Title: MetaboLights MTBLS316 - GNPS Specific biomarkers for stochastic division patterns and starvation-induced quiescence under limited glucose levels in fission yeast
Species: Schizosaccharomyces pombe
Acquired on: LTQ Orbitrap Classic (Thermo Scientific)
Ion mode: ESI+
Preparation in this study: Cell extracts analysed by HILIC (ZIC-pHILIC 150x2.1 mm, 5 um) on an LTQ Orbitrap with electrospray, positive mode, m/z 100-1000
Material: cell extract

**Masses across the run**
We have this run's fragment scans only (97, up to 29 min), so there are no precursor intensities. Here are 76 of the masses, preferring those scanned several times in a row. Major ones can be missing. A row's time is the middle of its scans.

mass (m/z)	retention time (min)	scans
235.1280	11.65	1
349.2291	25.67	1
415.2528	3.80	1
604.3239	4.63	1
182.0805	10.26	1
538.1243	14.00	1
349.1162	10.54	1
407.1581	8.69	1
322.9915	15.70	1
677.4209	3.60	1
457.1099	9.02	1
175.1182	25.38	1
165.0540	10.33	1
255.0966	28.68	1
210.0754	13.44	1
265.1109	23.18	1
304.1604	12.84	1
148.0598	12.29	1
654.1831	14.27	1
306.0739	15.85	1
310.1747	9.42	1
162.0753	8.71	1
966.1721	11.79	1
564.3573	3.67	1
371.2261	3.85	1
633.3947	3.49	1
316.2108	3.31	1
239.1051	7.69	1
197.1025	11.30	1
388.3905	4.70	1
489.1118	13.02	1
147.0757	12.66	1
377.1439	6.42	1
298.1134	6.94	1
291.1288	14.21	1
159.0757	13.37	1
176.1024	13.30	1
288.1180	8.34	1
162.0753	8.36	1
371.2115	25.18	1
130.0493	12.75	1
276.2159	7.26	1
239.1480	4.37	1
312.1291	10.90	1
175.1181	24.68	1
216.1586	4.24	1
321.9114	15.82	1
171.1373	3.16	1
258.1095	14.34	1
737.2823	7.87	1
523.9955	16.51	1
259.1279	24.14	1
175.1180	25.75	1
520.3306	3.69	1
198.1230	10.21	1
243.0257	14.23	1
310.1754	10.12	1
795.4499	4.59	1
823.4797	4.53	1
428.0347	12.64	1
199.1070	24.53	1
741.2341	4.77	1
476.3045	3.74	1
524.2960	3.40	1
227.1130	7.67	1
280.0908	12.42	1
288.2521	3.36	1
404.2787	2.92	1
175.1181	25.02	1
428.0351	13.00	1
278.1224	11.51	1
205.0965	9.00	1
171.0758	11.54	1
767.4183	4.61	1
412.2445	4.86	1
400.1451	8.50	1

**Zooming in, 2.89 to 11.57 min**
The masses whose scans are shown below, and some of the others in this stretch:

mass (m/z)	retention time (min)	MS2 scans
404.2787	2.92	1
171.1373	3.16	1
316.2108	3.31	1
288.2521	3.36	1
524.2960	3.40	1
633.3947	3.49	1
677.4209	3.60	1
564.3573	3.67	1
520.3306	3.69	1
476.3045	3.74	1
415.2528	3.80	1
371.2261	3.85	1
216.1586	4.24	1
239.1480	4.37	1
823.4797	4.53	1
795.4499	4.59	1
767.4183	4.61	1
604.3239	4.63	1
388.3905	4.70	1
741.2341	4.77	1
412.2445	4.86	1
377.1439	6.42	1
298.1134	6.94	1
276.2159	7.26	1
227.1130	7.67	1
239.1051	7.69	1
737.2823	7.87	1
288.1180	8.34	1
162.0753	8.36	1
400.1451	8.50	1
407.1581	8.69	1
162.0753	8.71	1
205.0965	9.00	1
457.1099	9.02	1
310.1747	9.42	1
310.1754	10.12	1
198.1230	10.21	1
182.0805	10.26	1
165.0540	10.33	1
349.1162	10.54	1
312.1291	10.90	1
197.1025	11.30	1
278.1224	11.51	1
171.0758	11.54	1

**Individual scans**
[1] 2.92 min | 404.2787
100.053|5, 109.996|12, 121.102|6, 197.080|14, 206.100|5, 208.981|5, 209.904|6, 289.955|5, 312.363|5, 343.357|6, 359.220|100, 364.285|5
Tentative composition C24H38NO4+. Confidence 0.70.
Annotated peaks:
- 121.102 C9H13+
- 359.220 C22H31O4+

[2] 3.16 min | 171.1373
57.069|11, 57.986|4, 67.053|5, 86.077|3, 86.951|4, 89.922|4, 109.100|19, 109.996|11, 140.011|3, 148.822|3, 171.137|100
Tentative composition C10H19O2+. A better scan would help confirm this. Confidence 0.83.
Annotated peaks:
- 57.069 C4H9+
- 67.053 C5H7+
- 109.100 C8H13+
- 171.137 precursor

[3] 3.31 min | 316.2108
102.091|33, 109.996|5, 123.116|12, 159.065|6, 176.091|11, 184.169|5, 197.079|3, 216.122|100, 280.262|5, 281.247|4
[M+H]+ of C16H29NO5; best candidate, uncertain: COC(=O)CCC(=O)OCCN1C(C)(C)CC(O)CC1(C)C. Confidence 0.59.
Candidates for C16H29NO5 [M+H]+, with the chance of each:
- COC(=O)CCC(=O)OCCN1C(C)(C)CC(O)CC1(C)C (59%)
- C=C(CC(=O)OC)OOCCN1C(C)(C)CC(O)CC1(C)C (7%)
- COC(=O)CCC(=O)OCCN1C(C)(C)CCC(O)C1(C)C (5%)
- none of these (29%)
Annotated peaks:
- 102.091 C5H12NO+
- 123.116 C9H15+
- 159.065 C7H11O4+
- 176.091 C7H14NO4+
- 184.169 C11H22NO+
- 216.122 C10H18NO4+

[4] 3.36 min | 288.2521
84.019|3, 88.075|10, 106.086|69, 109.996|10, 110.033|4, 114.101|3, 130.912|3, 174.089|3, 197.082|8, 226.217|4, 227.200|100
Likely Lauryl diethanolamide, CCCCCCCCCCCC(=O)N(CCO)CCO or a close isomer (C16H33NO3, [M+H]+). Confidence 0.83. Class: Fatty Acyls.
Annotated peaks:
- 88.075 C4H10NO+
- 106.086 C4H12NO2+
- 227.200 C14H27O2+

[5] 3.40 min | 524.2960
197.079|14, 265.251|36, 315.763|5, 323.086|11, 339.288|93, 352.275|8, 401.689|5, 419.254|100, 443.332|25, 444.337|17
Composition C24H47NO9P+; not identified further. Confidence 0.96. Class: Glycerophospholipids.
Annotated peaks:
- 265.251 C18H33O+
- 323.086 C12H20O8P+
- 339.288 C21H39O3+
- 419.254 C21H40O6P+

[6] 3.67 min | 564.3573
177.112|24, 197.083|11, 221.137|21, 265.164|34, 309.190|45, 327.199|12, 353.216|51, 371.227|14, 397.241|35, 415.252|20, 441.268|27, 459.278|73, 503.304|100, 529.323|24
[M+NH4]+ of C24H50O13; best candidate, uncertain: dodecaethylene glycol, OCCOCCOCCOCCOCCOCCOCCOCCOCCOCCOCCOCCO. Confidence 0.66. Class: Organooxygen compounds.
Candidates for C24H50O13 [M+NH4]+, with the chance of each:
- dodecaethylene glycol, OCCOCCOCCOCCOCCOCCOCCOCCOCCOCCOCCOCCO (66%)
- none of these (34%)
Annotated peaks:
- 177.112 C8H17O4+
- 221.137 C10H21O5+
- 265.164 C12H25O6+
- 309.190 C14H29O7+
- 327.199 C14H31O8+
- 371.227 C16H35O9+
- 415.252 C18H39O10+
- 459.278 C20H43O11+
- 503.304 C22H47O12+
- 529.323 C24H49O12+

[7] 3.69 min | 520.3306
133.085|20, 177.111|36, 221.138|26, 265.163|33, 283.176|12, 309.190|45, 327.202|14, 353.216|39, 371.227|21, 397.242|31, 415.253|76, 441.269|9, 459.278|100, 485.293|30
[M+NH4]+ of C22H46O12; best candidate, uncertain: undecaethylene glycol, OCCOCCOCCOCCOCCOCCOCCOCCOCCOCCOCCO. Confidence 0.65.
Candidates for C22H46O12 [M+NH4]+, with the chance of each:
- undecaethylene glycol, OCCOCCOCCOCCOCCOCCOCCOCCOCCOCCOCCO (65%)
- none of these (35%)
Annotated peaks:
- 133.085 C6H13O3+
- 177.111 C8H17O4+
- 221.138 C10H21O5+
- 265.163 C12H25O6+
- 327.202 C14H31O8+
- 371.227 C16H35O9+
- 415.253 C18H39O10+
- 441.269 C20H41O10+
- 459.278 C20H43O11+
- 485.293 C22H45O11+

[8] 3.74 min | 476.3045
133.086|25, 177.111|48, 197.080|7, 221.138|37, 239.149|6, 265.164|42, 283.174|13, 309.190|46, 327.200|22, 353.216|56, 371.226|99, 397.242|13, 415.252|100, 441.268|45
[M+NH4]+ of C20H42O11; best candidate, uncertain: decaethylene glycol, OCCOCCOCCOCCOCCOCCOCCOCCOCCOCCO. Confidence 0.53.
Candidates for C20H42O11 [M+NH4]+, with the chance of each:
- decaethylene glycol, OCCOCCOCCOCCOCCOCCOCCOCCOCCOCCO (53%)
- CC(O)OCCOCCOCCOCCOCCOCCOCCOCCOCCO (in silico) (5%)
- none of these (42%)
Annotated peaks:
- 133.086 C6H13O3+
- 177.111 C8H17O4+
- 221.138 C10H21O5+
- 239.149 C10H23O6+
- 283.174 C12H27O7+
- 327.200 C14H31O8+
- 371.226 C16H35O9+
- 397.242 C18H37O9+
- 415.252 C18H39O10+
- 441.268 C20H41O10+

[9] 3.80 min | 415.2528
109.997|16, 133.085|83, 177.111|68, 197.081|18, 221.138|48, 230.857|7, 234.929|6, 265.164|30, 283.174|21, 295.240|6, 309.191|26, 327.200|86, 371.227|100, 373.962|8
[M+H]+ of C18H38O10, probably Nonaethylene glycol, OCCOCCOCCOCCOCCOCCOCCOCCOCCO. Confidence 0.77.
Candidates for C18H38O10 [M+H]+, with the chance of each:
- Nonaethylene glycol, OCCOCCOCCOCCOCCOCCOCCOCCOCCO (77%)
- none of these (23%)
Annotated peaks:
- 133.085 C6H13O3+ (piece *CCOCCOCCO)
- 177.111 C8H17O4+ (piece *CCOCCOCCOCCO)
- 221.138 C10H21O5+ (piece *CCOCCOCCOCCOCCO)
- 265.164 C12H25O6+ (piece *CCOCCOCCOCCOCCOCCO)
- 283.174 C12H27O7+ (piece *OCCOCCOCCOCCOCCOCCO)
- 309.191 C14H29O7+ (piece *CCOCCOCCOCCOCCOCCOCCO)
- 327.200 C14H31O8+ (piece *OCCOCCOCCOCCOCCOCCOCCO)
- 371.227 C16H35O9+

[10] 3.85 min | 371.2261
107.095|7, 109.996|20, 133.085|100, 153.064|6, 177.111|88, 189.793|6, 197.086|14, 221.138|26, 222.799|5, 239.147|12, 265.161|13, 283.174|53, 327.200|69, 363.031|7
Composition C16H35O9+; not identified further. Confidence 0.99.
Annotated peaks:
- 133.085 C6H13O3+
- 177.111 C8H17O4+
- 221.138 C10H21O5+
- 239.147 C10H23O6+
- 283.174 C12H27O7+
- 327.200 C14H31O8+

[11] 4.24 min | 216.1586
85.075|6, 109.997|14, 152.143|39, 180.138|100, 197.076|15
Ion C11H22NO3+, likely [M+H]+ of C11H21NO3; structure open. Confidence 0.83.
Annotated peaks:
- 152.143 C10H18N+
- 180.138 C11H18NO+

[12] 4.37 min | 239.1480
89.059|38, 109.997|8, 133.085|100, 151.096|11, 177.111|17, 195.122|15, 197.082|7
[M+H]+ of C10H22O6, probably pentaethylene glycol, OCCOCCOCCOCCOCCO. Confidence 0.87.
Candidates for C10H22O6 [M+H]+, with the chance of each:
- pentaethylene glycol, OCCOCCOCCOCCOCCO (87%)
- none of these (13%)
Annotated peaks:
- 89.059 C4H9O2+ (piece *CCOCCO)
- 133.085 C6H13O3+ (piece *CCOCCOCCO)
- 151.096 C6H15O4+ (piece *OCCOCCOCCO)
- 177.111 C8H17O4+ (piece *CCOCCOCCOCCO)
- 195.122 C8H19O5+

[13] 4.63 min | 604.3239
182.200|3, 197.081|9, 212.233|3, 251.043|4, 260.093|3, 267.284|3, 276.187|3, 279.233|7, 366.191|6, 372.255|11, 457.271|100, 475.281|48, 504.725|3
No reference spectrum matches. Tentative formulas, best first: C29H51NO10P+ 0.11. Precursor loses C5H7NO3 to 475.281.

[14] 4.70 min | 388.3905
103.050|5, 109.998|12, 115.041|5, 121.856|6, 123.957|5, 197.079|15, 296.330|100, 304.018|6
Likely N-Benzyldimethylstearyl ammonium, CCCCCCCCCCCCCCCCCC[N+](C)(C)Cc1ccccc1 or a close isomer (C27H50N, [M]+). Confidence 0.81.
Candidates for C27H50N [M]+, with the chance of each:
- N-Benzyldimethylstearyl ammonium, CCCCCCCCCCCCCCCCCC[N+](C)(C)Cc1ccccc1 (32%)
- none of these (68%)
Annotated peaks:
- 296.330 C20H42N+

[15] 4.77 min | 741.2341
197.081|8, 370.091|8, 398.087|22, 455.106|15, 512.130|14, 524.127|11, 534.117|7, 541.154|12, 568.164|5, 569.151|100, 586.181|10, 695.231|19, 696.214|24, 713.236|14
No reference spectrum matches. No formula scored well. Precursor loses CO to 713.236, CH3NO to 696.214, CH2O2 to 695.231.

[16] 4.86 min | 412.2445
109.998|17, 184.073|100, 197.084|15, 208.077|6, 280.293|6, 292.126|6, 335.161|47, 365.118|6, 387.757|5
Tentatively the lipid LPC 10:0 (C18H38NO7P, [M+H]+). Confidence 0.61.
Annotated peaks:
- 184.073 C5H15NO4P+
- 335.161 C15H28O6P+

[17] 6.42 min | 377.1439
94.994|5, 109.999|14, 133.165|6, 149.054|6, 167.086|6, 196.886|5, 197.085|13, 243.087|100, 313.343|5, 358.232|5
[M+H]+ of C17H20N4O6; best candidate, uncertain: Riboflavin, Cc1cc2nc3c(=O)[nH]c(=O)nc-3n(CC(O)C(O)C(O)CO)c2cc1C. Confidence 0.64.
Candidates for C17H20N4O6 [M+H]+, with the chance of each:
- Riboflavin, Cc1cc2nc3c(=O)[nH]c(=O)nc-3n(CC(O)C(O)C(O)CO)c2cc1C (64%)
- Cc1ccc2c(nc3c(=O)[nH]c(=O)nc-3n2CC(O)C(O)C(O)CO)c1C (3%)
- none of these (33%)

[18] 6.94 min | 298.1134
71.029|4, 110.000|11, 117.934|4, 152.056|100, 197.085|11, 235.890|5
Tentative composition C11H16N5O5+. Confidence 0.71.
Annotated peaks:
- 152.056 C5H6N5O+

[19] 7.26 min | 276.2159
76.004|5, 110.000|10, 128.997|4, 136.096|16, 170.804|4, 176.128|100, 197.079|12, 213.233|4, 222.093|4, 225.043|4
Tentative composition C14H30NO4+. Confidence 0.64.
Candidates for C14H29NO4 [M+H]+, with the chance of each:
- CC1(C)CC(O)CC(C)(C)N1CC(O)COCCO (in silico) (14%)
- none of these (86%)
Annotated peaks:
- 136.096 C5H14NO3+
- 176.128 C8H18NO3+

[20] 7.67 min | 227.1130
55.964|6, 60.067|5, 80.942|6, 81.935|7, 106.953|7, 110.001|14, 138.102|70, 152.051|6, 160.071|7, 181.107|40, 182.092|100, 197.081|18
Ion C9H15N4O3+, likely [M+H]+ of C9H14N4O3; structure open. Confidence 0.86.
Annotated peaks:
- 138.102 C7H12N3+
- 160.071 C5H10N3O3+
- 181.107 C8H13N4O+
- 182.092 C8H12N3O2+

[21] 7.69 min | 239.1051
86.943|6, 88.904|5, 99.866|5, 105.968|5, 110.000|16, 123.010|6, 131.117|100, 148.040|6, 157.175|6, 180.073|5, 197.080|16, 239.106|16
[M+H]+ of C8H18N2O4S; best candidate, uncertain: 4-(2-Hydroxyethyl)-1-piperazineethanesulfonic acid, O=S(=O)(O)CCN1CCN(CCO)CC1. Confidence 0.62. Class: Diazinanes.
Candidates for C8H18N2O4S [M+H]+, with the chance of each:
- 4-(2-Hydroxyethyl)-1-piperazineethanesulfonic acid, O=S(=O)(O)CCN1CCN(CCO)CC1 (62%)
- none of these (38%)
Annotated peaks:
- 123.010 C3H7O3S+
- 131.117 C6H15N2O+
- 239.106 precursor

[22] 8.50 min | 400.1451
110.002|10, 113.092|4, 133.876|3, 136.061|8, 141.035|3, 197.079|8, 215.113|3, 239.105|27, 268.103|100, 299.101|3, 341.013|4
Tentative composition C15H22N5O8+. Confidence 0.60.
Candidates for C15H21N5O8 [M+H]+, with the chance of each:
- OCC1OC(Nc2ncnc3c2ncn3C2OC(CO)C(O)C2O)C(O)C1O (19%)
- Nc1ncnc2c1ncn2C1OC(COC2OC(CO)C(O)C2O)C(O)C1O (11%)
- N=c1c2ncn(C3OC(CO)C(O)C3O)c2ncn1C1OC(CO)C(O)C1O (6%)
- Nc1ncnc2c1ncn2C1OC(COC2OCC(O)C(O)C2O)C(O)C1O (5%)
- none of these (59%)
Annotated peaks:
- 136.061 C5H6N5+
- 239.105 C14H13N3O+•
- 268.103 C10H14N5O4+

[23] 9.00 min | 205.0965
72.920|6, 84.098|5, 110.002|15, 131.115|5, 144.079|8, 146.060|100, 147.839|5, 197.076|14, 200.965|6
Ion C11H13N2O2+, likely [M+H]+ of C11H12N2O2; structure open. Confidence 0.73.
Annotated peaks:
- 144.079 C10H10N+
- 146.060 C9H8NO+

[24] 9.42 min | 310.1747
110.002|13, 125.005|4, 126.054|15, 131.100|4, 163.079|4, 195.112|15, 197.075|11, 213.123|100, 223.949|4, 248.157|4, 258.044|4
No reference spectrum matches. Tentative formulas, best first: C15H24N3O4+ 0.13.

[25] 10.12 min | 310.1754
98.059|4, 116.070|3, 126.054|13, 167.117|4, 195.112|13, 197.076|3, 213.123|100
Tentatively Pro-Pro-Pro, O=C(O)C1CCCN1C(=O)C1CCCN1C(=O)C1CCCN1 or a related isomer (C15H23N3O4, [M+H]+). Confidence 0.63.
Annotated peaks:
- 98.059 C5H8NO+
- 126.054 C6H8NO2+
- 167.117 C9H15N2O+
- 195.112 C10H15N2O2+
- 213.123 C10H17N2O3+

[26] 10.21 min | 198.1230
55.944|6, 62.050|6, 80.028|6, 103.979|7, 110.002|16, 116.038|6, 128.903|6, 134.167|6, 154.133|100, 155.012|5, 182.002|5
Tentative composition C9H16N3O2+. Confidence 0.65.
Annotated peaks:
- 154.133 C8H16N3+

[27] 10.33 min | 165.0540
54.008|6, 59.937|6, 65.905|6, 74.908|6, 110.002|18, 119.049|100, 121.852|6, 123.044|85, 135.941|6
Composition C9H9O3+; not identified further. Confidence 0.97.
Annotated peaks:
- 119.049 C8H7O+
- 123.044 C7H7O2+

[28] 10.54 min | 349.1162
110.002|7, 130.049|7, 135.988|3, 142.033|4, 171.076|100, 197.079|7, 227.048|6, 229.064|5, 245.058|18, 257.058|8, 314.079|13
Tentative composition C12H21N4O6S+. Confidence 0.62.
Annotated peaks:
- 130.049 C5H8NO3+
- 171.076 C7H11N2O3+
- 227.048 C9H11N2O3S+
- 229.064 C9H13N2O3S+
- 245.058 C9H13N2O4S+
- 257.058 C10H13N2O4S+
- 314.079 C12H16N3O5S+

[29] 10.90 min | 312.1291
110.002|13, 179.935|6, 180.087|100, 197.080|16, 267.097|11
Ion C12H18N5O5+, likely [M+H]+ of C12H17N5O5; structure open. Confidence 0.77.
Candidates for C12H17N5O5 [M+H]+, with the chance of each:
- N2,N2-Dimethylguanosine, CN(C)c1nc2c(ncn2C2OC(CO)C(O)C2O)c(=O)[nH]1 (41%)
- OCCNc1ncnc2c1ncn2C1OC(CO)C(O)C1O (4%)
- none of these (55%)
Annotated peaks:
- 180.087 C7H10N5O+

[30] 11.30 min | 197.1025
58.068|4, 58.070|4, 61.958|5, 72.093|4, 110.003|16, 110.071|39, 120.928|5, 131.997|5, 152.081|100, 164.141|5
Ion C8H13N4O2+, likely [M+H]+ of C8H12N4O2; structure open. Confidence 0.81.
Annotated peaks:
- 110.071 C5H8N3+
- 152.081 C7H10N3O+

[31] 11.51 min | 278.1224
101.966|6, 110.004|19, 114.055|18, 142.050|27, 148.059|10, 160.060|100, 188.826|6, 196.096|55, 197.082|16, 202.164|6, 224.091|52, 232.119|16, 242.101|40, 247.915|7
Ion C11H20NO7+, likely [M+H]+ of C11H19NO7; structure open. Confidence 0.96.
Annotated peaks:
- 114.055 C5H8NO2+
- 142.050 C6H8NO3+
- 148.059 C5H10NO4+
- 160.060 C6H10NO4+
- 196.096 C10H14NO3+
- 224.091 C11H14NO4+
- 232.119 C10H18NO5+
- 242.101 C11H16NO5+

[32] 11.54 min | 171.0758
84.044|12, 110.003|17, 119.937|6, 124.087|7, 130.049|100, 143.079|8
Composition C7H11N2O3+; not identified further. Confidence 1.00.
Annotated peaks:
- 84.044 C4H6NO+
- 130.049 C5H8NO3+

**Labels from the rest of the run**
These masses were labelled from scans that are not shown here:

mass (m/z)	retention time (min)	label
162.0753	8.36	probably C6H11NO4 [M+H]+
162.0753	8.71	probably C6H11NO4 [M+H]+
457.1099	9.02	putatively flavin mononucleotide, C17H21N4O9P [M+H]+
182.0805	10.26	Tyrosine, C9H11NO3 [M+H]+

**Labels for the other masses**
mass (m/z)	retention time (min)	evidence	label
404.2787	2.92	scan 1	tentatively C24H38NO4+
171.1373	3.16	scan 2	tentatively C10H19O2+
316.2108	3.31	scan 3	tentatively COC(=O)CCC(=O)OCCN1C(C)(C)CC(O)CC1(C)C, C16H29NO5 [M+H]+, usually a lab contaminant
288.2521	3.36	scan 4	likely Lauryl diethanolamide or an isomer, C16H33NO3 [M+H]+, usually a lab contaminant
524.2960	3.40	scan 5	C24H47NO9P+
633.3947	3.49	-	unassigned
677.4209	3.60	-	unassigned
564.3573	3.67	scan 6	tentatively dodecaethylene glycol, C24H50O13 [M+NH4]+, usually a lab contaminant
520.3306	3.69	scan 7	tentatively undecaethylene glycol, C22H46O12 [M+NH4]+, usually a lab contaminant
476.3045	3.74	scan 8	tentatively decaethylene glycol, C20H42O11 [M+NH4]+, usually a lab contaminant
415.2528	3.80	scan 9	likely Nonaethylene glycol, C18H38O10 [M+H]+, usually a lab contaminant
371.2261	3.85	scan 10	C16H35O9+
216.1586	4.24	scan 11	probably C11H21NO3 [M+H]+
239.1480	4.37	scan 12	likely pentaethylene glycol, C10H22O6 [M+H]+, usually a lab contaminant
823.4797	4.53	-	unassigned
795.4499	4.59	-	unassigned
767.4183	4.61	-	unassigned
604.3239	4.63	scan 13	unassigned
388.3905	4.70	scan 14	likely N-Benzyldimethylstearyl ammonium or an isomer, C27H50N [M]+, usually a lab contaminant
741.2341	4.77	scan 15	unassigned
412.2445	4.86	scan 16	tentatively LPC 10:0, C18H38NO7P [M+H]+
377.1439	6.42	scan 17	tentatively Riboflavin, C17H20N4O6 [M+H]+
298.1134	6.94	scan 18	tentatively C11H16N5O5+
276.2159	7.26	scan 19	tentatively C14H30NO4+
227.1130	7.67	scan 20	probably C9H14N4O3 [M+H]+
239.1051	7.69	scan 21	tentatively 4-(2-Hydroxyethyl)-1-piperazineethanesulfonic acid, C8H18N2O4S [M+H]+, usually a lab contaminant
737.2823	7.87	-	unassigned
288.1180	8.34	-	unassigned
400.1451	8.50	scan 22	tentatively C15H22N5O8+
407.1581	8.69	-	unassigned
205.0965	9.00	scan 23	probably C11H12N2O2 [M+H]+
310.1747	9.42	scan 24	unassigned
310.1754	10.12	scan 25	tentatively Pro-Pro-Pro or an isomer, C15H23N3O4 [M+H]+
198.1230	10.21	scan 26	tentatively C9H16N3O2+
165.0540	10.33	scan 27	C9H9O3+
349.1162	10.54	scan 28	tentatively C12H21N4O6S+
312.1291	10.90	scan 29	probably C12H17N5O5 [M+H]+
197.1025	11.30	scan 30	probably C8H12N4O2 [M+H]+
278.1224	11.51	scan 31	probably C11H19NO7 [M+H]+
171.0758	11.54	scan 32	C7H11N2O3+